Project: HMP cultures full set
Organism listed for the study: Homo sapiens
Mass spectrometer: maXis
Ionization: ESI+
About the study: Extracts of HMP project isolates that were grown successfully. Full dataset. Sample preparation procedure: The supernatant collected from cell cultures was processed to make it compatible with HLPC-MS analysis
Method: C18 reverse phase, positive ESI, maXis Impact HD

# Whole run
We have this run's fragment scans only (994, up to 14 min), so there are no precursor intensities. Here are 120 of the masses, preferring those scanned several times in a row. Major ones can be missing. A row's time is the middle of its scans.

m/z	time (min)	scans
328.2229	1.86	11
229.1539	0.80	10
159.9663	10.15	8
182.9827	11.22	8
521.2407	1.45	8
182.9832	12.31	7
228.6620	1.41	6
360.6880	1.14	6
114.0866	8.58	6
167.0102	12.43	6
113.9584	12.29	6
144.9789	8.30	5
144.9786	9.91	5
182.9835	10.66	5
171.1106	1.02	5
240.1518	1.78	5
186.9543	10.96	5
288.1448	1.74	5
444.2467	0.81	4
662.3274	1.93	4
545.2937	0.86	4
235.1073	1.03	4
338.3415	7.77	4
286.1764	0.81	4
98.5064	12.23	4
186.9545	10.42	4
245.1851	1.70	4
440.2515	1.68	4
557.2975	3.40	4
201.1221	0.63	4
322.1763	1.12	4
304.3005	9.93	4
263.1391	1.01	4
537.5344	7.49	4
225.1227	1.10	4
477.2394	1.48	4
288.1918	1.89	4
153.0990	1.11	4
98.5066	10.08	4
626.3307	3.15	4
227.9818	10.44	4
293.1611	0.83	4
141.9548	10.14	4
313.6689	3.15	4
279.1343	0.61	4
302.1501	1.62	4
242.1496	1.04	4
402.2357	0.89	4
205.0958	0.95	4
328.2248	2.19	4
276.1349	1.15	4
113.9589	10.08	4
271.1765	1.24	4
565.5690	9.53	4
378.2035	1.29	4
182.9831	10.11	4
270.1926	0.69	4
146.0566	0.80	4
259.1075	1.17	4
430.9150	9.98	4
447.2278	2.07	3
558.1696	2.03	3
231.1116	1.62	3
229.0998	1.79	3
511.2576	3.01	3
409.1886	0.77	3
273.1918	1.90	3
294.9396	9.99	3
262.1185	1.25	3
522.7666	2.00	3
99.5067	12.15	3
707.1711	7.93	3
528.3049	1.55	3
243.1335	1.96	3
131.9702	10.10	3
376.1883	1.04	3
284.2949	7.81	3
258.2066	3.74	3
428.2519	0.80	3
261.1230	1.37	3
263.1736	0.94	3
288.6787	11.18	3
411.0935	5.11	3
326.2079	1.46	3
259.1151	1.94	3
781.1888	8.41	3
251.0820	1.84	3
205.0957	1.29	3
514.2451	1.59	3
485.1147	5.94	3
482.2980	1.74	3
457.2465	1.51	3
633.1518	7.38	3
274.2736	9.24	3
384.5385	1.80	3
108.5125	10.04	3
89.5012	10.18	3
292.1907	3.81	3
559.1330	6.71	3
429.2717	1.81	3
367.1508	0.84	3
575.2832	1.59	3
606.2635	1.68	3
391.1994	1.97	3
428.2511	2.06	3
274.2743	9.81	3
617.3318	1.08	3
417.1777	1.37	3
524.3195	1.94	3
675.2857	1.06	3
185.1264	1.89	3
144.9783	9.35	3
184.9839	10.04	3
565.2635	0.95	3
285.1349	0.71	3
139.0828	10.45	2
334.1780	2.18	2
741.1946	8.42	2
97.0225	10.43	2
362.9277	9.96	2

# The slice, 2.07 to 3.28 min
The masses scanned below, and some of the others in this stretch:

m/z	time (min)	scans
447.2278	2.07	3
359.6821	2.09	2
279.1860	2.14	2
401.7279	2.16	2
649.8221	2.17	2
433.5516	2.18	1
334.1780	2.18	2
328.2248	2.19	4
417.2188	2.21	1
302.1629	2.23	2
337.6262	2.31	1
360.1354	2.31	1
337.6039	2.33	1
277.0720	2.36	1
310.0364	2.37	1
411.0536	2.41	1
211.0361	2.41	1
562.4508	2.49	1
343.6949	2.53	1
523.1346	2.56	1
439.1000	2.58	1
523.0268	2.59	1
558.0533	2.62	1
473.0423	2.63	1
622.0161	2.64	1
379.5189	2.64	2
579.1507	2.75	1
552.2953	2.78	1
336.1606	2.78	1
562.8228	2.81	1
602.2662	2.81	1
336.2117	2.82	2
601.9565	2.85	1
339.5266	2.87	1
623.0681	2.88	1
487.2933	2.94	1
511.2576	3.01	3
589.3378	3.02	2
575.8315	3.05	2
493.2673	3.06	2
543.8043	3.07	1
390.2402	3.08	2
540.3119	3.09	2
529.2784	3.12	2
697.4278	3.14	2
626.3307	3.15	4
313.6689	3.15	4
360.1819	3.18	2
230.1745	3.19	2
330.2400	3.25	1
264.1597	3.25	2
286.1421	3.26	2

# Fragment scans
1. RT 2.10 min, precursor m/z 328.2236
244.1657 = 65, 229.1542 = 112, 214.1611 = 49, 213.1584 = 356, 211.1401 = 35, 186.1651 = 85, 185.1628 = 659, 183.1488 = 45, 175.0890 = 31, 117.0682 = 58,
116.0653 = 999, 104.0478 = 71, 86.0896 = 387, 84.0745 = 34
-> Composition C16H30N3O4+; not identified further. A better scan would help confirm this. Some main peaks are unassigned, so the spectrum may be mixed.

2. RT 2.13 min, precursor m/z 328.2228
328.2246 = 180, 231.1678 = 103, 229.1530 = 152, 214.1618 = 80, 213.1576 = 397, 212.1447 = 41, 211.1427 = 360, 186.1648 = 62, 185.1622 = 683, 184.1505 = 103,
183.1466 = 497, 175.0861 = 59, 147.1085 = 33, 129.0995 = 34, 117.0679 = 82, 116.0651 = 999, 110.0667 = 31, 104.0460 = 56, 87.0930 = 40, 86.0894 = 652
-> Likely formula C16H29N3O4 ([M+H]+, ion C16H30N3O4+).

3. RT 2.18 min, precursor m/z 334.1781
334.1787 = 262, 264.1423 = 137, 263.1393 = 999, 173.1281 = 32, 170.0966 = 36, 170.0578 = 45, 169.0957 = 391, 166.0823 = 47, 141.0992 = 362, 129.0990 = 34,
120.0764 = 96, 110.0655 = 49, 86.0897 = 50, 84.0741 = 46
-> Likely Ala-Pro-Phe, CC(N)C(=O)N1CCCC1C(=O)NC(Cc1ccccc1)C(=O)O or a close isomer (C17H23N3O4, [M+H]+). Confidence 0.74. Likely class: Polypeptides.
Fragment ions: 334.1787 = C17H24N3O4+ precursor; 263.1393 = C14H19N2O3+ (loss of C3H5NO); 169.0957 = C8H13N2O2+ (loss of C9H11NO2); 166.0823 = C4H12N3O4+ (loss of C13H12); 120.0764 = C3H10N3O2+

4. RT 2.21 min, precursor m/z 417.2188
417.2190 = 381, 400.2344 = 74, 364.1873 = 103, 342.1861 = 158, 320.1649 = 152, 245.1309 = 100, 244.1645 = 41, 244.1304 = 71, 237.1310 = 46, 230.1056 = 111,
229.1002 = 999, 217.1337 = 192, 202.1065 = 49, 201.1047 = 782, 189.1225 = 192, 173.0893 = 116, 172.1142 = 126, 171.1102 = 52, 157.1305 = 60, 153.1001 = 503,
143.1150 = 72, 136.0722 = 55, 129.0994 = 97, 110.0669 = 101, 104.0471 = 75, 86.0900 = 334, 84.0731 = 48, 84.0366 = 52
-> Likely formula C18H32N4O5S ([M+H]+, ion C18H33N4O5S+). Confidence 0.83. Likely class: Polypeptides.
Fragment ions: 417.2190 = C18H33N4O5S+ precursor; 364.1873 = C15H30N3O5S+ (loss of C3H3N); 342.1861 = C16H28N3O3S+ (loss of C2H5NO2); 245.1309 = C11H21N2O2S+ (loss of C7H12N2O3); 244.1645 = C11H22N3O3+ (loss of C7H11NO2S); 237.1310 = C14H21OS+ (loss of C4H12N4O4); 217.1337 = C13H17N2O+; 201.1047 = C9H17N2OS+; 189.1225 = C8H17N2O3+; 172.1142 = C9H18NS+; 136.0722 = C3H10N3O3+
Ranked candidates for C18H32N4O5S [M+H]+: 12% CSCCC(NC(=O)C1CCCN1)C(=O)NC(CC(C)C)C(=O)NCC(=O)O (in silico); 88% other

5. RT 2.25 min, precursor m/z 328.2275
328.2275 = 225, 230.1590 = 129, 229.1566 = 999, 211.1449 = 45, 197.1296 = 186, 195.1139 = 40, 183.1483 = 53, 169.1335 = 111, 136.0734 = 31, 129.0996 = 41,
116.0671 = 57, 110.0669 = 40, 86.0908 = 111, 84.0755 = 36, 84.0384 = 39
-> Ion formula probably C21H30NO2+. The call may need more than this one scan. Confidence 0.63.
Fragment ions: 328.2275 = C21H30NO2+ precursor; 229.1566 = C16H21O+ (loss of C5H9NO)

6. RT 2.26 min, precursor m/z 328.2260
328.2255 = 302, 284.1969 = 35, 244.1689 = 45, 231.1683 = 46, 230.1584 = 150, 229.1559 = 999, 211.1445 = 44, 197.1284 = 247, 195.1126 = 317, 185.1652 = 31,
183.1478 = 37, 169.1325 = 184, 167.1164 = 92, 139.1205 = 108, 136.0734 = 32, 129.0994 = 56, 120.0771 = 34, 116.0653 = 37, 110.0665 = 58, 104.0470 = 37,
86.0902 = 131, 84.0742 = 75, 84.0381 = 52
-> Likely formula C16H29N3O4 ([M+H]+, ion C16H30N3O4+). Confidence 0.97.
Fragment ions: 328.2255 = C16H30N3O4+ precursor; 231.1683 = C11H23N2O3+ (loss of C5H7NO); 229.1559 = C14H19N3+•; 211.1445 = C11H19N2O2+ (loss of C5H11NO2); 197.1284 = C10H17N2O2+ (loss of C6H13NO2); 195.1126 = C10H15N2O2+ (loss of C6H15NO2); 169.1325 = C9H17N2O+ (loss of C7H13NO3); 167.1164 = C9H15N2O+ (loss of C7H15NO3)
Ranked candidates for C16H29N3O4 [M+H]+: 9% Diprotin B, CC(C)CC(NC(=O)C1CCCN1C(=O)C(N)C(C)C)C(=O)O; 4% CCC(C)C(NC(=O)C1CCCN1C(=O)C(N)C(C)C)C(=O)O; 87% other

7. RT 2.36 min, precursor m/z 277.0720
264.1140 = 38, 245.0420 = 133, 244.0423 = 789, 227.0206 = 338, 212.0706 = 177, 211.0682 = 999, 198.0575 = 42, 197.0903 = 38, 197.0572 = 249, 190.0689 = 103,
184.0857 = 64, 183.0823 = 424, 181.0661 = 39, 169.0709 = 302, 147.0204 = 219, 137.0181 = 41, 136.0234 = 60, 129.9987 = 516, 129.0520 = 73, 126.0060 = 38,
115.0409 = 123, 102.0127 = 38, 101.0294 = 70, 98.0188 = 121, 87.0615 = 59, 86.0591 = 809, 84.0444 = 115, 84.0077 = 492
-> Small ions: 86.0591 C4H8NO+, 84.0444 C4H6NO+, 84.0077 C3H2NO2+.

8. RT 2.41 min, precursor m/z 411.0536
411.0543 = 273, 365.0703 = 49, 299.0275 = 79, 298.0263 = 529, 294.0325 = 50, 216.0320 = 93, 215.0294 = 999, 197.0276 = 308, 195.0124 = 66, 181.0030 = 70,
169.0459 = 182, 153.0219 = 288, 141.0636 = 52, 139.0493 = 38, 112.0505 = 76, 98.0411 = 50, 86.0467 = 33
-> Candidate ion formulas, none certain: C11H16N4O11P+ 0.25.

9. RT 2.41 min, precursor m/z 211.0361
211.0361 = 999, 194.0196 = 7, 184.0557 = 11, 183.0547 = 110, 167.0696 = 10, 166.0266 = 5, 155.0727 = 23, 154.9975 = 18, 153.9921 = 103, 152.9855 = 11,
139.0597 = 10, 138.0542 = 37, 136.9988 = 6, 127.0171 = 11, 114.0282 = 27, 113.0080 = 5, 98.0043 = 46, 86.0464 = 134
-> Ion formula probably C11H8NaO3+. Another ion of the same compound would help confirm this.

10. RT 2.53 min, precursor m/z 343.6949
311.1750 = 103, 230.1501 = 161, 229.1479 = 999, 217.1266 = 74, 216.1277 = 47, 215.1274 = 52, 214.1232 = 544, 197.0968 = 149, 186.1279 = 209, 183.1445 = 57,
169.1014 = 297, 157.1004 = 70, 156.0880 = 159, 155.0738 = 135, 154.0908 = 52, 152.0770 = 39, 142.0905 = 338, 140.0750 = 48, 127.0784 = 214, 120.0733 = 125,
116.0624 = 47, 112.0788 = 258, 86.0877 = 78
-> Unassigned.

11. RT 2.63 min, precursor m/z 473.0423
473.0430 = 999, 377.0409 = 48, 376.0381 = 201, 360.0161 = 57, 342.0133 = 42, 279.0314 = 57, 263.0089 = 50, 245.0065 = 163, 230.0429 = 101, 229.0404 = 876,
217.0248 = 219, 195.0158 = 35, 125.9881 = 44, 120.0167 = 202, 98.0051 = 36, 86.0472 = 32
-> Candidate ion formulas, none certain: C22H12F3N2O5S+ 0.35.

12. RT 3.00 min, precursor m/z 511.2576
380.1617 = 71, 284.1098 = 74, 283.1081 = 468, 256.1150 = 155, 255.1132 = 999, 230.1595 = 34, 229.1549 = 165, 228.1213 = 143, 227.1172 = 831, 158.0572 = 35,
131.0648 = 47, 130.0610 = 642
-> Likely formula C27H34N4O6 ([M+H]+, ion C27H35N4O6+). Confidence 0.95.
Fragment ions: 283.1081 = C16H15N2O3+; 255.1132 = C15H15N2O2+; 229.1549 = C11H21N2O3+; 227.1172 = C14H15N2O+; 130.0610 = C4H8N3O2+

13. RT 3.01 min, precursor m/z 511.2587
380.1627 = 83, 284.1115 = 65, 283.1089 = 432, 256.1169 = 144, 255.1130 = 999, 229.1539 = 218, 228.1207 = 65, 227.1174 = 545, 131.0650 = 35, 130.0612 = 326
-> Likely formula C27H34N4O6 ([M+H]+, ion C27H35N4O6+). Confidence 0.96.
Fragment ions: 380.1627 = C26H22NO2+; 283.1089 = C16H15N2O3+; 255.1130 = C15H15N2O2+; 229.1539 = C11H21N2O3+; 227.1174 = C14H15N2O+; 130.0612 = C4H8N3O2+

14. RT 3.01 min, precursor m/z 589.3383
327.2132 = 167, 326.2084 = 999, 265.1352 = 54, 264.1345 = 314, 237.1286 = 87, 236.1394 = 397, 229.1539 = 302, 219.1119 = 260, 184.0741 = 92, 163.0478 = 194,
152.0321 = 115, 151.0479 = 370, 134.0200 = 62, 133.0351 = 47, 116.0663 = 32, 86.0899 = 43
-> Likely formula C29H44N6O7 ([M+H]+, ion C29H45N6O7+). Confidence 0.93.
Fragment ions: 264.1345 = C13H18N3O3+; 237.1286 = C6H17N6O4+; 236.1394 = C12H18N3O2+; 229.1539 = C11H21N2O3+; 219.1119 = C12H15N2O2+

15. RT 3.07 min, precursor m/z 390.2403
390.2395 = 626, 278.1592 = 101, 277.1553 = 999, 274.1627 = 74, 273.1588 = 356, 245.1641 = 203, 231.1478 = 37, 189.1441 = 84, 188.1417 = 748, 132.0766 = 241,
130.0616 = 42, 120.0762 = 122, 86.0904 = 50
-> Ion formula probably C21H32N3O4+. Confidence 0.78.
Fragment ions: 390.2395 = C21H32N3O4+ precursor; 277.1553 = C15H21N2O3+ (loss of C6H11NO); 273.1588 = C16H21N2O2+ (loss of C5H11NO2); 245.1641 = C15H21N2O+ (loss of C6H11NO3); 188.1417 = C13H18N+; 132.0766 = C4H10N3O2+; 130.0616 = C4H8N3O2+; 120.0762 = C3H10N3O2+

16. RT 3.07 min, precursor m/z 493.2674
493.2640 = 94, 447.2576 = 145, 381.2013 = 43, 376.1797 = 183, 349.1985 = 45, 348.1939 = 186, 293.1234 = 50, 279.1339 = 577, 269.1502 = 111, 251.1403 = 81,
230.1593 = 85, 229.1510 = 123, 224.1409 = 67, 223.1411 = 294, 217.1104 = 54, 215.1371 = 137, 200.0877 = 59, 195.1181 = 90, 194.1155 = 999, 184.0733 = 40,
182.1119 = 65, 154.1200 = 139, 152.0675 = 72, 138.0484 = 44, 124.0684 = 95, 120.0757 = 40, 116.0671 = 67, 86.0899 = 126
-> Likely formula C24H36N4O7 ([M+H]+, ion C24H37N4O7+). Confidence 0.82.
Fragment ions: 493.2640 = C24H37N4O7+ precursor; 447.2576 = C23H35N4O5+ (loss of CH2O2); 381.2013 = C19H29N2O6+ (loss of C5H8N2O); 376.1797 = C23H24N2O3+•; 348.1939 = C23H26NO2+; 293.1234 = C13H17N4O4+; 279.1339 = C14H19N2O4+; 269.1502 = C13H21N2O4+; 215.1371 = C10H19N2O3+; 200.0877 = C4H14N3O6+; 182.1119 = C5H16N3O4+

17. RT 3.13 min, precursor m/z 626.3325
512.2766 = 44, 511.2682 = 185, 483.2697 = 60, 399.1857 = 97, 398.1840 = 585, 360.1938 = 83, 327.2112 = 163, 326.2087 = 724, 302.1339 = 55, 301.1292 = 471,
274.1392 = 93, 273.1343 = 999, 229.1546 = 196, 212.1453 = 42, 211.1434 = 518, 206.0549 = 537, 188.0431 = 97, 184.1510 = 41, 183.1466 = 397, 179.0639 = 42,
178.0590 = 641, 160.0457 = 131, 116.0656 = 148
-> Likely formula C31H43N7O7 ([M+H]+, ion C31H44N7O7+). Confidence 0.96. Likely class: Carboxylic acids and derivatives.
Fragment ions: 398.1840 = C20H24N5O4+; 229.1546 = C11H21N2O3+; 211.1434 = C11H19N2O2+; 206.0549 = C9H8N3O3+

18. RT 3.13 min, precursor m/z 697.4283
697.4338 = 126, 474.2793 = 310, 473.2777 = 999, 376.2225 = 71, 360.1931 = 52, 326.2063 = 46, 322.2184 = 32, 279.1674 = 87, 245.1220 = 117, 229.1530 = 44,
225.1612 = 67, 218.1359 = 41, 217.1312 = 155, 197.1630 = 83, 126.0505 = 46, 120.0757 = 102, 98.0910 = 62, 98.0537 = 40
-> Likely formula C37H56N6O7 ([M+H]+, ion C37H57N6O7+). Confidence 0.93. Likely class: Polypeptides.
Fragment ions: 697.4338 = C37H57N6O7+ precursor; 376.2225 = C20H30N3O4+; 326.2063 = C16H28N3O4+; 245.1220 = C9H17N4O4+; 229.1530 = C11H21N2O3+; 120.0757 = C3H10N3O2+

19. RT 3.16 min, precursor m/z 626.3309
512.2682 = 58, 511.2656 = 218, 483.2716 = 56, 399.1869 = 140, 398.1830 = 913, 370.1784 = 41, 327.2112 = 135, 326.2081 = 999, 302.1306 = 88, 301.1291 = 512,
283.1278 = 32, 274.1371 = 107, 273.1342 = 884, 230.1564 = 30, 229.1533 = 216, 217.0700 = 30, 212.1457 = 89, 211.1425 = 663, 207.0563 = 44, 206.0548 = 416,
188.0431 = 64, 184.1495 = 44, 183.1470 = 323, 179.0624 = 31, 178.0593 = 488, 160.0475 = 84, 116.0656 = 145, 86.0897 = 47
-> Likely formula C31H43N7O7 ([M+H]+, ion C31H44N7O7+). Confidence 0.96. Likely class: Carboxylic acids and derivatives.
Fragment ions: 398.1830 = C20H24N5O4+; 370.1784 = C25H24NO2+; 229.1533 = C11H21N2O3+; 211.1425 = C11H19N2O2+; 206.0548 = C9H8N3O3+

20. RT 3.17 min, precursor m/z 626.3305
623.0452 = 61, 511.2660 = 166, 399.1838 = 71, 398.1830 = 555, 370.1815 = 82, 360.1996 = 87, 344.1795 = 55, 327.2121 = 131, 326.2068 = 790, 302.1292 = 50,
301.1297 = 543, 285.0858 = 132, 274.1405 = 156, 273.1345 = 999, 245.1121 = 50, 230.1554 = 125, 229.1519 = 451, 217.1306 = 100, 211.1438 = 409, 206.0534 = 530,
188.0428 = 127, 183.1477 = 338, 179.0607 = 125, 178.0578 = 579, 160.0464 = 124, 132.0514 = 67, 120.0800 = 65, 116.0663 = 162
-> Likely formula C31H43N7O7 ([M+H]+, ion C31H44N7O7+). Confidence 0.94. Likely class: Carboxylic acids and derivatives.
Fragment ions: 398.1830 = C20H24N5O4+; 301.1297 = C15H17N4O3+; 211.1438 = C11H19N2O2+; 183.1477 = C10H19N2O+; 120.0800 = C8H10N+

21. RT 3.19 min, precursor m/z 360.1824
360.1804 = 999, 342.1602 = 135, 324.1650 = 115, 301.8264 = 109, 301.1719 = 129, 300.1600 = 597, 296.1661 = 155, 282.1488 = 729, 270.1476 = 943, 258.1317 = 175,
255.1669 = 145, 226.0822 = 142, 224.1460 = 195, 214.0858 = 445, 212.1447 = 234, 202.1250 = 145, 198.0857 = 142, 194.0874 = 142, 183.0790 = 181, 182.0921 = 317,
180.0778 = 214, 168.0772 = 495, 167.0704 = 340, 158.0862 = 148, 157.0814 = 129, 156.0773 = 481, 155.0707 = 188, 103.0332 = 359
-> Ion formula probably C20H26NO5+. A better scan would help confirm this. Confidence 0.80.
Fragment ions: 360.1804 = C20H26NO5+ precursor; 300.1600 = C18H22NO3+ (loss of C2H4O2); 282.1488 = C18H20NO2+ (loss of C2H6O3); 270.1476 = C17H20NO2+ (loss of C3H6O3); 258.1317 = C12H20NO5+ (loss of C8H6); 226.0822 = C11H14O5+•; 214.0858 = C13H12NO2+ (loss of C7H14O3); 183.0790 = C13H11O+ (loss of C7H15NO4); 182.0921 = C10H14O3+•; 180.0778 = C10H12O3+•; 168.0772 = C9H12O3+•; 167.0704 = C9H11O3+ (loss of C11H15NO2); 155.0707 = C8H11O3+

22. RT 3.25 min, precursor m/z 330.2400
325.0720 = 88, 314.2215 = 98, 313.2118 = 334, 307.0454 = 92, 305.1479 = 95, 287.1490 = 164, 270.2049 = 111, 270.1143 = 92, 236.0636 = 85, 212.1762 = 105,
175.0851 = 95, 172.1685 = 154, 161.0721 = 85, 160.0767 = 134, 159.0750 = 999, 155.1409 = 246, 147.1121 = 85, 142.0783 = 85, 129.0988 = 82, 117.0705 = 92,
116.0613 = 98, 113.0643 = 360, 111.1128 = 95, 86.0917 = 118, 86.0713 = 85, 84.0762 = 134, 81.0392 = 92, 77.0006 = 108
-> Precursor loses NH3 to 313.2118. Small ions: 117.0705 C9H9+.

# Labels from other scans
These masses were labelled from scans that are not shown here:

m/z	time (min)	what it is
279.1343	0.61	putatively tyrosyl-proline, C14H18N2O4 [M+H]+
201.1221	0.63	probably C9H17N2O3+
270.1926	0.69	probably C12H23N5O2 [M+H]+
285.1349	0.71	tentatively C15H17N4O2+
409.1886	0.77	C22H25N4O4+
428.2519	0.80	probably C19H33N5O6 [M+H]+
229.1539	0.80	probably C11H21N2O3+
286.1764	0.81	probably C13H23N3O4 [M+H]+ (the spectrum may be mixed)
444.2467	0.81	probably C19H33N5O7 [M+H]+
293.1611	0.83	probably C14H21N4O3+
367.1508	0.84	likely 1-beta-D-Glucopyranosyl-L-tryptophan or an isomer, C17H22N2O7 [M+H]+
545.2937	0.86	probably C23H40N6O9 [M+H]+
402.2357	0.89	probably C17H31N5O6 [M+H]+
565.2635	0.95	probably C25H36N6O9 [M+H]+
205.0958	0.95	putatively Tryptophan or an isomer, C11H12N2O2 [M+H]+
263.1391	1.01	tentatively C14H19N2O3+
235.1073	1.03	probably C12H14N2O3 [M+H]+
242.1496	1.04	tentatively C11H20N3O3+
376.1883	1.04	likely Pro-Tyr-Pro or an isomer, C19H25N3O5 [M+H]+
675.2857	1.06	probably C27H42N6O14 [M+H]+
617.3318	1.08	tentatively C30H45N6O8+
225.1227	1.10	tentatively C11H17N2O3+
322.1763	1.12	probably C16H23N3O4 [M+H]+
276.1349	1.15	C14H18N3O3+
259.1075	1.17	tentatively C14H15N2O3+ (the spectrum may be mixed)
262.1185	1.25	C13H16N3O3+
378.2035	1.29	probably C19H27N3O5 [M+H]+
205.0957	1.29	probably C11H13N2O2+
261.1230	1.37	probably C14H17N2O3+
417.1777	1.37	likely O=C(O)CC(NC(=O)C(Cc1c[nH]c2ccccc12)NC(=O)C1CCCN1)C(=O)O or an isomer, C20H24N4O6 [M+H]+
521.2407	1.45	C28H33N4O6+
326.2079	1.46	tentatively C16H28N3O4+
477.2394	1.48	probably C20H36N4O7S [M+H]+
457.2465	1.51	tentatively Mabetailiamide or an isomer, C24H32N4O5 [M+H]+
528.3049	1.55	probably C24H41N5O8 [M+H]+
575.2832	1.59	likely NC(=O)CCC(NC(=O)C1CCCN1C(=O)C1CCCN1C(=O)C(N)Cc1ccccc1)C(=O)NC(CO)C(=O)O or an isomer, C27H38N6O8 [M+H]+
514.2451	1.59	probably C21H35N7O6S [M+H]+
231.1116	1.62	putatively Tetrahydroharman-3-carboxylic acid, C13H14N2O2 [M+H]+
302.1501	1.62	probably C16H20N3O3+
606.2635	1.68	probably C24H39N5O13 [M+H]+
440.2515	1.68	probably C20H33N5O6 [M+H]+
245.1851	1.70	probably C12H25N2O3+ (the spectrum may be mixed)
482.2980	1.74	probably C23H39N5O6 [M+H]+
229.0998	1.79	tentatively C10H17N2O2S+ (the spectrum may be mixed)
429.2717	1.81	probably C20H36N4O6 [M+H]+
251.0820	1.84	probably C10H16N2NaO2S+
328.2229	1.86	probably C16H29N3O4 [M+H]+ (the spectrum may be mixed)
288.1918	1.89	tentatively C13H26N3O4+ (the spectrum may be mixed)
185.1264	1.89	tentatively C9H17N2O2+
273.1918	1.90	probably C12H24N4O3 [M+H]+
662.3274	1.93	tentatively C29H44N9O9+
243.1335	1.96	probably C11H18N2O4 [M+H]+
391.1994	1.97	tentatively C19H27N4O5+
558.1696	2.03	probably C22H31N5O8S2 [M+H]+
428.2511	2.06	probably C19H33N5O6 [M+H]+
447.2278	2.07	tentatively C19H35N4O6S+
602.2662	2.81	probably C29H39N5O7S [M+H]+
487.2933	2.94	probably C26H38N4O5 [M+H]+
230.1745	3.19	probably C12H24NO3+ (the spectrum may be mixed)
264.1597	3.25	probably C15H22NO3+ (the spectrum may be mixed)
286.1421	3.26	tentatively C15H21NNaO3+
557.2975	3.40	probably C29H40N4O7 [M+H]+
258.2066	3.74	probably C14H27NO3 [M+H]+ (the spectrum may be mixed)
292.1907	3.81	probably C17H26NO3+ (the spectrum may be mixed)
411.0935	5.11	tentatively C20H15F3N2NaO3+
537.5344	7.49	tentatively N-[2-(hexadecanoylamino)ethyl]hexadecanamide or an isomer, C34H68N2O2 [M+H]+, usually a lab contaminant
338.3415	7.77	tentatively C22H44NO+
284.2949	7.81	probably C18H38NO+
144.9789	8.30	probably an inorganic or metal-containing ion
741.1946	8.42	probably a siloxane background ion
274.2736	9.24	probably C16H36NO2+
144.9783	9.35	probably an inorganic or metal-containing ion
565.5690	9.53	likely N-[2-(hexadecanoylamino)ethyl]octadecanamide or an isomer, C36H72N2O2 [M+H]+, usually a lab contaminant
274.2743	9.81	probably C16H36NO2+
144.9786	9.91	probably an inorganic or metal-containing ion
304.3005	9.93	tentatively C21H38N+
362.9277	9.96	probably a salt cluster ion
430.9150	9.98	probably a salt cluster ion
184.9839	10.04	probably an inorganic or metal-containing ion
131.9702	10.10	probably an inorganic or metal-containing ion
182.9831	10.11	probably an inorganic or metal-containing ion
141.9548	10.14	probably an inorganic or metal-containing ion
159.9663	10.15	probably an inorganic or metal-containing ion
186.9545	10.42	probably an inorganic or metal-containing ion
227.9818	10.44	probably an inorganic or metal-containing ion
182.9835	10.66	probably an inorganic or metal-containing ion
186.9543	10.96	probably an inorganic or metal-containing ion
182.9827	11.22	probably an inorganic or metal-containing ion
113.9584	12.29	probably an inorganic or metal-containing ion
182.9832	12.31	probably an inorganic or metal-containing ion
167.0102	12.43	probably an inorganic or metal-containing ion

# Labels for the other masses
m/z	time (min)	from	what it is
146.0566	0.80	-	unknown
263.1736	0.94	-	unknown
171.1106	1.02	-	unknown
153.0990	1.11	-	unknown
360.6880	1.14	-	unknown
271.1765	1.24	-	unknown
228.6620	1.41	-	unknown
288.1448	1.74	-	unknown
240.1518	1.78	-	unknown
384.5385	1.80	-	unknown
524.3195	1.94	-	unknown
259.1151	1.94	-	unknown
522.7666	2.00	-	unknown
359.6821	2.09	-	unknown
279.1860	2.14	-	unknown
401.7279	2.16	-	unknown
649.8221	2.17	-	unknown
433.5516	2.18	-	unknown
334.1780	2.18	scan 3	likely Ala-Pro-Phe or an isomer, C17H23N3O4 [M+H]+
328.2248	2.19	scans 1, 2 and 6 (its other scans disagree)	probably C16H29N3O4 [M+H]+
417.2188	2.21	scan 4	probably C18H32N4O5S [M+H]+
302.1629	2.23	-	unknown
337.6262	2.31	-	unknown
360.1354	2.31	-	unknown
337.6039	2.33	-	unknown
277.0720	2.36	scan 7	unknown
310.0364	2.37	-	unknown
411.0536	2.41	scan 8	unknown
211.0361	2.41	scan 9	tentatively C11H8NaO3+
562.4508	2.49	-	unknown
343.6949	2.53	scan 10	unknown
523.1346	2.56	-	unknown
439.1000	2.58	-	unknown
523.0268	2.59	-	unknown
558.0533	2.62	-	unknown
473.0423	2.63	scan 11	unknown
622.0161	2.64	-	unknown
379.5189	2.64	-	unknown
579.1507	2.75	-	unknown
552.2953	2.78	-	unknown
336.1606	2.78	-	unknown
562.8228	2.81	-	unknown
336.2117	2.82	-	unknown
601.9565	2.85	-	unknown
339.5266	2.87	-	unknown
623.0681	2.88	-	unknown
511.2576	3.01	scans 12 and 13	probably C27H34N4O6 [M+H]+
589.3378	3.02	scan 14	probably C29H44N6O7 [M+H]+
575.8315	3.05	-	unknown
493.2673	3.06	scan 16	probably C24H36N4O7 [M+H]+
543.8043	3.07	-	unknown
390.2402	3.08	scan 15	tentatively C21H32N3O4+
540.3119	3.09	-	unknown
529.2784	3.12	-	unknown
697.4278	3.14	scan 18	probably C37H56N6O7 [M+H]+
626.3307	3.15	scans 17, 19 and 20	probably C31H43N7O7 [M+H]+
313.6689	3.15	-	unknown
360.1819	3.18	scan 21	tentatively C20H26NO5+
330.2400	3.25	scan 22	unknown
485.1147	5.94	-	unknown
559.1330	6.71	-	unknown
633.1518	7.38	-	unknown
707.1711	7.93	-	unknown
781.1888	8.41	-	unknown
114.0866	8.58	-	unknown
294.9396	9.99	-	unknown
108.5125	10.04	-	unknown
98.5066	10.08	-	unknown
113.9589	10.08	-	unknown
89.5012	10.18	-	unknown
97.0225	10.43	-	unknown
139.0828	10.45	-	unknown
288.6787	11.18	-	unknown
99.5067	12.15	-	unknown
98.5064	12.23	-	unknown